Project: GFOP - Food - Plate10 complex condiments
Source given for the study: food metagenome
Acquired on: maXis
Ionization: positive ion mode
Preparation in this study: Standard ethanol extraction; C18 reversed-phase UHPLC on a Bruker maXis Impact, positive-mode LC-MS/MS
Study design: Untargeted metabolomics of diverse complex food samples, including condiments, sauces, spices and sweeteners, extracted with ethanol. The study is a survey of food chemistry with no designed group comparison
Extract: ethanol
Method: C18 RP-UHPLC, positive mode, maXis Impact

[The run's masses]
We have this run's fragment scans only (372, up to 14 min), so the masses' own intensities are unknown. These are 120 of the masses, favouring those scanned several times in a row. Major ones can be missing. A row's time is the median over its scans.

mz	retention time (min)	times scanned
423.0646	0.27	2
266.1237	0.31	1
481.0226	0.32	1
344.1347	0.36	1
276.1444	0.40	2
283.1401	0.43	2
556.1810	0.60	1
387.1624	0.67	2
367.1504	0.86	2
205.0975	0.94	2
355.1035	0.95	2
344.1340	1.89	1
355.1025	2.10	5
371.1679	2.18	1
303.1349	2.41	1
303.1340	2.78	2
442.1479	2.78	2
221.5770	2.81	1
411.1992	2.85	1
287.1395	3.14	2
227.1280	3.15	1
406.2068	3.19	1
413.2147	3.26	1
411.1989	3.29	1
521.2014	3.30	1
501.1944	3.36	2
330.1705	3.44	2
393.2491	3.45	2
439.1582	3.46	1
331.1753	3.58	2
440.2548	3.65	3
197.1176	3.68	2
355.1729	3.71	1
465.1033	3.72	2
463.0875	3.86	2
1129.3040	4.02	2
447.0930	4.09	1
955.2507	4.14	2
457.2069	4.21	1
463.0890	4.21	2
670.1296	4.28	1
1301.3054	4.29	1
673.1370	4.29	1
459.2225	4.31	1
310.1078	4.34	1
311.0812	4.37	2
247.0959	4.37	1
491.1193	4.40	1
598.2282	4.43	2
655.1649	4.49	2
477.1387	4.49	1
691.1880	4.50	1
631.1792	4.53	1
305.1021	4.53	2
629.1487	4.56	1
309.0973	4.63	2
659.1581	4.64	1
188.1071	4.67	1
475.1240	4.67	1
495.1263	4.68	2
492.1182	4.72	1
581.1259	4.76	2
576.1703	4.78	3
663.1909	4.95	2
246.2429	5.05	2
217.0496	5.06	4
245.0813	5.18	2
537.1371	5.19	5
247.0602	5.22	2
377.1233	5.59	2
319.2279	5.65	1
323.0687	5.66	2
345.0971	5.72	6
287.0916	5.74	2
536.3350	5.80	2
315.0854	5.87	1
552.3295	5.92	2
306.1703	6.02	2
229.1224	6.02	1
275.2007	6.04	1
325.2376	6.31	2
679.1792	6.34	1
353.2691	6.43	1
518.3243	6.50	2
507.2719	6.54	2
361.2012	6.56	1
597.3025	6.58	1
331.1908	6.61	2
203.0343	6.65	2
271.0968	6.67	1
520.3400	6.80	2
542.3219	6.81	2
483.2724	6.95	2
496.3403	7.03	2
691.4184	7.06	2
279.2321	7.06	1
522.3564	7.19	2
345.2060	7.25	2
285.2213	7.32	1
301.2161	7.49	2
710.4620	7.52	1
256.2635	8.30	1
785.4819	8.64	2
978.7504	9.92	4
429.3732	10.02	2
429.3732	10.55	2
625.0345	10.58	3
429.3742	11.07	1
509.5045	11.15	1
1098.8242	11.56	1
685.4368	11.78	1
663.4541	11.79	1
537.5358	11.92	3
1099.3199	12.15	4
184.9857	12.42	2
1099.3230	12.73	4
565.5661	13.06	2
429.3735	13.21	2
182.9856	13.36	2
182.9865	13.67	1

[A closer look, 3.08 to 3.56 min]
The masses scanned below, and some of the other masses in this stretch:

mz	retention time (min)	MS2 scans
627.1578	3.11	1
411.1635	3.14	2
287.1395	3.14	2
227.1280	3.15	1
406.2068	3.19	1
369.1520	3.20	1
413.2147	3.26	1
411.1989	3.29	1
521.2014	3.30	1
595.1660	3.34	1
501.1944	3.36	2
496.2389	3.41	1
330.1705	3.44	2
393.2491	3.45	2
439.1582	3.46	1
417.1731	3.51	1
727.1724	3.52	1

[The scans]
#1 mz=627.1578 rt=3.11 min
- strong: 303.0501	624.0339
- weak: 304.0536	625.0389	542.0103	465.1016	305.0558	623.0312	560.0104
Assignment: Ion formula probably C27H31O17+.

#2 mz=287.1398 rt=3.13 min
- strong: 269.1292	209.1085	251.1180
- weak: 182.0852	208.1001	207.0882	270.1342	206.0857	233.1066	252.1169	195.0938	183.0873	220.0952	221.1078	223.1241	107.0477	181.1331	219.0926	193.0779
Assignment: C16H19N2O3+; most likely C16H18N2O3 as [M+H]+. No structure assigned. Likely class: Harmala alkaloids.
Fragment ions:
m/z 269.1292 C16H17N2O2+ (H2O lost)
m/z 251.1180 C16H15N2O+ (2 H2O lost)
m/z 233.1066 C16H13N2+ (3 H2O lost)
m/z 223.1241 C15H15N2+ (CH2O2 + H2O lost)
m/z 221.1078 C15H13N2+
m/z 219.0926 C15H11N2+
m/z 209.1085 C14H13N2+ (C2H6O3 lost)
m/z 208.1001 C14H12N2+•
m/z 207.0882 C11H13NO3+•
Ranked candidates for C16H18N2O3 [M+H]+:
5-(9H-pyrido[3,4-b]indol-1-yl)pentane-1,2,5-triol, OCC(O)CCC(O)c1nccc2c1[nH]c1ccccc12 (in silico), p=7%
CC(C(O)CO)C(O)c1nccc2c1[nH]c1ccccc12 (in silico), p=5%
OCC(O)C(O)CCc1nccc2c1[nH]c1ccccc12 (in silico), p=3%
not listed, p=85%

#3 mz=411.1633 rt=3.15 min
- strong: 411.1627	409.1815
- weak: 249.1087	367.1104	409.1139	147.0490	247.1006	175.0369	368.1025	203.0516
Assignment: C18H28NaO9+; most likely C18H28O9 as [M+Na]+. No structure assigned.

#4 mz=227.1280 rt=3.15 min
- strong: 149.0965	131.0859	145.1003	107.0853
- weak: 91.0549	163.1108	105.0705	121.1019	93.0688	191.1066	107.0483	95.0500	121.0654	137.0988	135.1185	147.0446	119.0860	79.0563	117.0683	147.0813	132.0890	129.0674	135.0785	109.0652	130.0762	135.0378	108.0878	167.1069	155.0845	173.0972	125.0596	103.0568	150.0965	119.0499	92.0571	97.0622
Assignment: [M+H]+ of C12H18O4; best candidate, uncertain: 12-hydroxyjasmonic acid, O=C(O)CC1CCC(=O)C1CC=CCCO.
Fragment ions:
m/z 191.1066 C12H15O2+ (2 H2O lost)
m/z 173.0972 C12H13O+ (3 H2O lost)
m/z 167.1069 C10H15O2+ (C2H4O2 lost)
m/z 149.0965 C10H13O+ (C2H6O3 lost)
m/z 147.0813 C10H11O+
m/z 147.0446 C9H7O2+
m/z 131.0859 C10H11+
m/z 125.0596 C7H9O2+ (C5H10O2 lost)
m/z 121.1019 C9H13+ (C3H6O4 lost)
m/z 121.0654 C8H9O+ (C4H10O3 lost)
m/z 119.0860 C9H11+ (C3H8O4 lost)
m/z 119.0499 C8H7O+
m/z 109.0652 C7H9O+ (C5H10O3 lost)
m/z 107.0853 C8H11+ (C4H8O4 lost)
m/z 107.0483 C7H7O+ (C5H12O3 lost)
m/z 105.0705 C8H9+ (C4H10O4 lost)
m/z 95.0500 C6H7O+ (C6H12O3 lost)
m/z 91.0549 C7H7+ (C5H12O4 lost)
Ranked candidates for C12H18O4 [M+H]+:
12-hydroxyjasmonic acid, O=C(O)CC1CCC(=O)C1CC=CCCO, p=54%
4'-hydroxyjasmonic acid, CC(O)C=CCC1C(=O)CCC1CC(=O)O, p=7%
8-hydroxyjasmonic acid, CCC=CC(O)C1C(=O)CCC1CC(=O)O, p=3%
not listed, p=36%

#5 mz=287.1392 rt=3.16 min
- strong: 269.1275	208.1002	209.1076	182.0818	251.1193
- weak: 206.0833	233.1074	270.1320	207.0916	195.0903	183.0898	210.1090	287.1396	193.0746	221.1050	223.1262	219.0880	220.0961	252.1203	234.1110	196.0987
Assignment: C16H19N2O3+; most likely C16H18N2O3 as [M+H]+. No structure assigned.
Fragment ions:
m/z 287.1396 C16H19N2O3+ (precursor)
m/z 233.1074 C16H13N2+ (3 H2O lost)
m/z 220.0961 C12H14NO3+ (C4H5N lost)
m/z 209.1076 C14H13N2+ (C2H6O3 lost)
m/z 208.1002 C14H12N2+•
m/z 207.0916 C14H11N2+
m/z 206.0833 C14H10N2+•
m/z 183.0898 C9H13NO3+•
m/z 182.0818 C9H12NO3+ (C7H7N lost)
Ranked candidates for C16H18N2O3 [M+H]+:
5-(9H-pyrido[3,4-b]indol-1-yl)pentane-1,2,5-triol, OCC(O)CCC(O)c1nccc2c1[nH]c1ccccc12 (in silico), p=7%
CC(C(O)CO)C(O)c1nccc2c1[nH]c1ccccc12 (in silico), p=5%
OCC(O)C(O)CCc1nccc2c1[nH]c1ccccc12 (in silico), p=3%
not listed, p=85%

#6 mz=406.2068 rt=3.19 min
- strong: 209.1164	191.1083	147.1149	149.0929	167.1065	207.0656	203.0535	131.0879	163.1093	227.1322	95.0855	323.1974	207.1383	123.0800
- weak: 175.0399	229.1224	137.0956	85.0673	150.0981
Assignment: Appears at about the same time as scan 3, and together they fit one molecule, C18H28O9, as [M+Na]+ there and [M+NH4]+ here. The ion is then C18H32NO9+.

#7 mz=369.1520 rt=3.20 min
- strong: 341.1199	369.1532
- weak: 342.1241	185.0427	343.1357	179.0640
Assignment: C16H26NaO8+; most likely C16H26O8 as [M+Na]+. No structure assigned.
Fragment ions:
m/z 369.1532 C16H26NaO8+ (precursor)
m/z 341.1199 C14H22NaO8+ (C2H4 lost)
m/z 185.0427 C6H10NaO5+ (C10H16O3 lost)

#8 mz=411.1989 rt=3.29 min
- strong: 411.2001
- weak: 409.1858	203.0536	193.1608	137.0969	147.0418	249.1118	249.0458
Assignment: Ion formula probably C19H32NaO8+.

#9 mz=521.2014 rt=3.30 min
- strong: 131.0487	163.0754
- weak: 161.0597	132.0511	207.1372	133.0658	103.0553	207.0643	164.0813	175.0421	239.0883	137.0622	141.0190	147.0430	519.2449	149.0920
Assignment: The ion is C26H33O11+. This scan alone may not settle the call.
Fragment ions:
m/z 207.1372 C13H19O2+
m/z 163.0754 C10H11O2+
m/z 161.0597 C10H9O2+
m/z 133.0658 C9H9O+
m/z 131.0487 C9H7O+
m/z 103.0553 C8H7+
Ranked candidates for C26H32O11 [M+H]+:
Dehydrodiconiferyl alcohol 4-O-beta-D-glucopyranoside, COc1cc(C2Oc3c(OC)cc(C=CCO)cc3C2CO)ccc1OC1OC(CO)C(O)C(O)C1O, p=15%
not listed, p=85%

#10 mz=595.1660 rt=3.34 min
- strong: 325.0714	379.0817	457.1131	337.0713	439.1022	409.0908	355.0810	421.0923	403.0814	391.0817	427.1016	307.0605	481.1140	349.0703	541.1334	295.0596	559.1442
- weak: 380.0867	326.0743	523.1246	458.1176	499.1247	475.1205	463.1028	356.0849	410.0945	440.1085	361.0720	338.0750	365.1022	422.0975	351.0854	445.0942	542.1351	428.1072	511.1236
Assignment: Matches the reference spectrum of Vicenin 2. Formula C27H30O15, ion [M+H]+, structure O=c1cc(-c2ccc(O)cc2)oc2c(C3OC(CO)C(O)C(O)C3O)c(O)c(C3OC(CO)C(O)C(O)C3O)c(O)c12. The isomer 5,7-dihydroxy-3-(4-hydroxyphenyl)-6,8-bis[3,4,5-trihydroxy-6-(hydroxymethyl)oxan-2-yl]chromen-4-one (O=c1c(-c2ccc(O)cc2)coc2c(C3OC(CO)C(O)C(O)C3O)c(O)c(C3OC(CO)C(O)C(O)C3O)c(O)c12) fits about as well.
Fragment ions:
m/z 559.1442 C27H27O13+ (2 H2O lost)
m/z 541.1334 C27H25O12+ (3 H2O lost)
m/z 523.1246 C27H23O11+
m/z 511.1236 C26H23O11+
m/z 499.1247 C25H23O11+
m/z 481.1140 C25H21O10+
m/z 463.1028 C25H19O9+
m/z 457.1131 C23H21O10+ (C4H10O5 lost)
m/z 427.1016 C22H19O9+ (C5H12O6 lost)
m/z 365.1022 C21H17O6+
m/z 355.0810 C19H15O7+
m/z 351.0854 C20H15O6+
m/z 337.0713 C19H13O6+
m/z 325.0714 C18H13O6+
m/z 307.0605 C18H11O5+
m/z 295.0596 C17H11O5+

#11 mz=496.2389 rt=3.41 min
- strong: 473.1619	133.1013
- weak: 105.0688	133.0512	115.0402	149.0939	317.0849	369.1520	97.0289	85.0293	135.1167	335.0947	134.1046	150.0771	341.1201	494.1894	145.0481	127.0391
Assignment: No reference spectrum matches. No confident formula. By mass alone: 135.1167 C10H15+, 133.1013 C10H13+, 133.0512 C6H5N4+, 97.0289 C5H5O2+.

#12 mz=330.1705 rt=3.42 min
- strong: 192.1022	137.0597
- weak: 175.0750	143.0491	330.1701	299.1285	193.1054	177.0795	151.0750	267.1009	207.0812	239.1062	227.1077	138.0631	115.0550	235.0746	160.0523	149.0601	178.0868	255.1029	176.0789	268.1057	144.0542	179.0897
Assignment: C19H23NO4, seen as [M+H]+. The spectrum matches Reticuline, c1(OC)ccc(CC2c3cc(O)c(OC)cc3CCN2C)cc1O (MSI level 2).
Fragment ions:
m/z 330.1701 C19H24NO4+ (precursor)
m/z 299.1285 C18H19O4+ (CH5N lost)
m/z 267.1009 C17H15O3+
m/z 239.1062 C16H15O2+ (C3H9NO2 lost)
m/z 235.0746 C16H11O2+
m/z 227.1077 C15H15O2+ (C4H9NO2 lost)
m/z 192.1022 C11H14NO2+ (*C1c2cc(O)c(OC)cc2CCN1C)
m/z 178.0868 C10H12NO2+ (C9H12O2 lost)
m/z 175.0750 C11H11O2+ (C8H13NO2 lost)
m/z 151.0750 C9H11O2+ (C10H13NO2 lost)
m/z 149.0601 C9H9O2+ (C10H15NO2 lost)
m/z 143.0491 C10H7O+ (C9H17NO3 lost)
m/z 137.0597 C8H9O2+ (*Cc1ccc(OC)c(O)c1)
m/z 115.0550 C9H7+

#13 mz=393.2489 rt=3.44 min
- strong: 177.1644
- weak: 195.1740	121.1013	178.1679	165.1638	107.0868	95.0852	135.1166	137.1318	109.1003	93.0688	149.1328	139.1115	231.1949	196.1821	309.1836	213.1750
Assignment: C19H37O8+; most likely C19H36O8 as [M+H]+. No structure assigned.
Fragment ions:
m/z 231.1949 C13H27O3+ (C6H10O5 lost)
m/z 195.1740 C13H23O+ (C6H14O7 lost)
m/z 177.1644 C13H21+
m/z 165.1638 C12H21+
m/z 149.1328 C11H17+
m/z 139.1115 C9H15O+
m/z 137.1318 C10H17+
m/z 135.1166 C10H15+
m/z 121.1013 C9H13+
m/z 109.1003 C8H13+
m/z 95.0852 C7H11+

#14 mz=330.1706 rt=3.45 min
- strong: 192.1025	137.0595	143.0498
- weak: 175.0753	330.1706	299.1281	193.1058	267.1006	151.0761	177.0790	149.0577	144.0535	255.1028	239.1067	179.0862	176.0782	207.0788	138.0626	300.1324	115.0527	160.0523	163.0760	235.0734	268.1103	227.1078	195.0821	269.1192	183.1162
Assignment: [M+H]+ of Reticuline (C19H23NO4); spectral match. COc1ccc(CC2c3cc(O)c(OC)cc3CCN2C)cc1O.
Fragment ions:
m/z 330.1706 C19H24NO4+ (precursor)
m/z 299.1281 C18H19O4+ (CH5N lost)
m/z 255.1028 C16H15O3+ (C3H9NO lost)
m/z 239.1067 C16H15O2+ (C3H9NO2 lost)
m/z 227.1078 C15H15O2+ (C4H9NO2 lost)
m/z 192.1025 C11H14NO2+ (*C1c2cc(O)c(OC)cc2CCN1C)
m/z 175.0753 C11H11O2+ (C8H13NO2 lost)
m/z 163.0760 C10H11O2+ (C9H13NO2 lost)
m/z 151.0761 C9H11O2+ (C10H13NO2 lost)
m/z 143.0498 C10H7O+ (C9H17NO3 lost)
m/z 137.0595 C8H9O2+ (*Cc1ccc(OC)c(O)c1)

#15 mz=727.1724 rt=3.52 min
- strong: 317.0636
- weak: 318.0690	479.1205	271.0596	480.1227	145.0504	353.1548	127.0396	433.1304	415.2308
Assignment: C31H35O20+; most likely C31H34O20 as [M+H]+. No structure assigned.

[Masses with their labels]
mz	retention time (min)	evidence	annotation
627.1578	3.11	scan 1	tentatively C27H31O17+
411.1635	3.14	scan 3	probably C18H28O9 [M+Na]+
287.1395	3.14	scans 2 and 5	probably C16H18N2O3 [M+H]+
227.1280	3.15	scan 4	tentatively 12-hydroxyjasmonic acid, C12H18O4 [M+H]+
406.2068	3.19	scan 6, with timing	probably [M+NH4]+ of the molecule that gives 411.1635 (C18H28O9)
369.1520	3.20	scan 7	probably C16H26O8 [M+Na]+
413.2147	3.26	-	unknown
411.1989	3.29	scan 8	tentatively C19H32NaO8+
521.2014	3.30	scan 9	probably C26H33O11+
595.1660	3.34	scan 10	putatively Vicenin 2 or an isomer, C27H30O15 [M+H]+
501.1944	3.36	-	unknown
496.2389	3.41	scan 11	unknown
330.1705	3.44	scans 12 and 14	putatively Reticuline, C19H23NO4 [M+H]+
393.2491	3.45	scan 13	probably C19H36O8 [M+H]+
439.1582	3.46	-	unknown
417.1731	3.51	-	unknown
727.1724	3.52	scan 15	probably C31H34O20 [M+H]+

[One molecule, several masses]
- At 3.14 min, 2 masses probably come from one molecule, C18H28O9: 411.1635 [M+Na]+ and 406.2068 [M+NH4]+.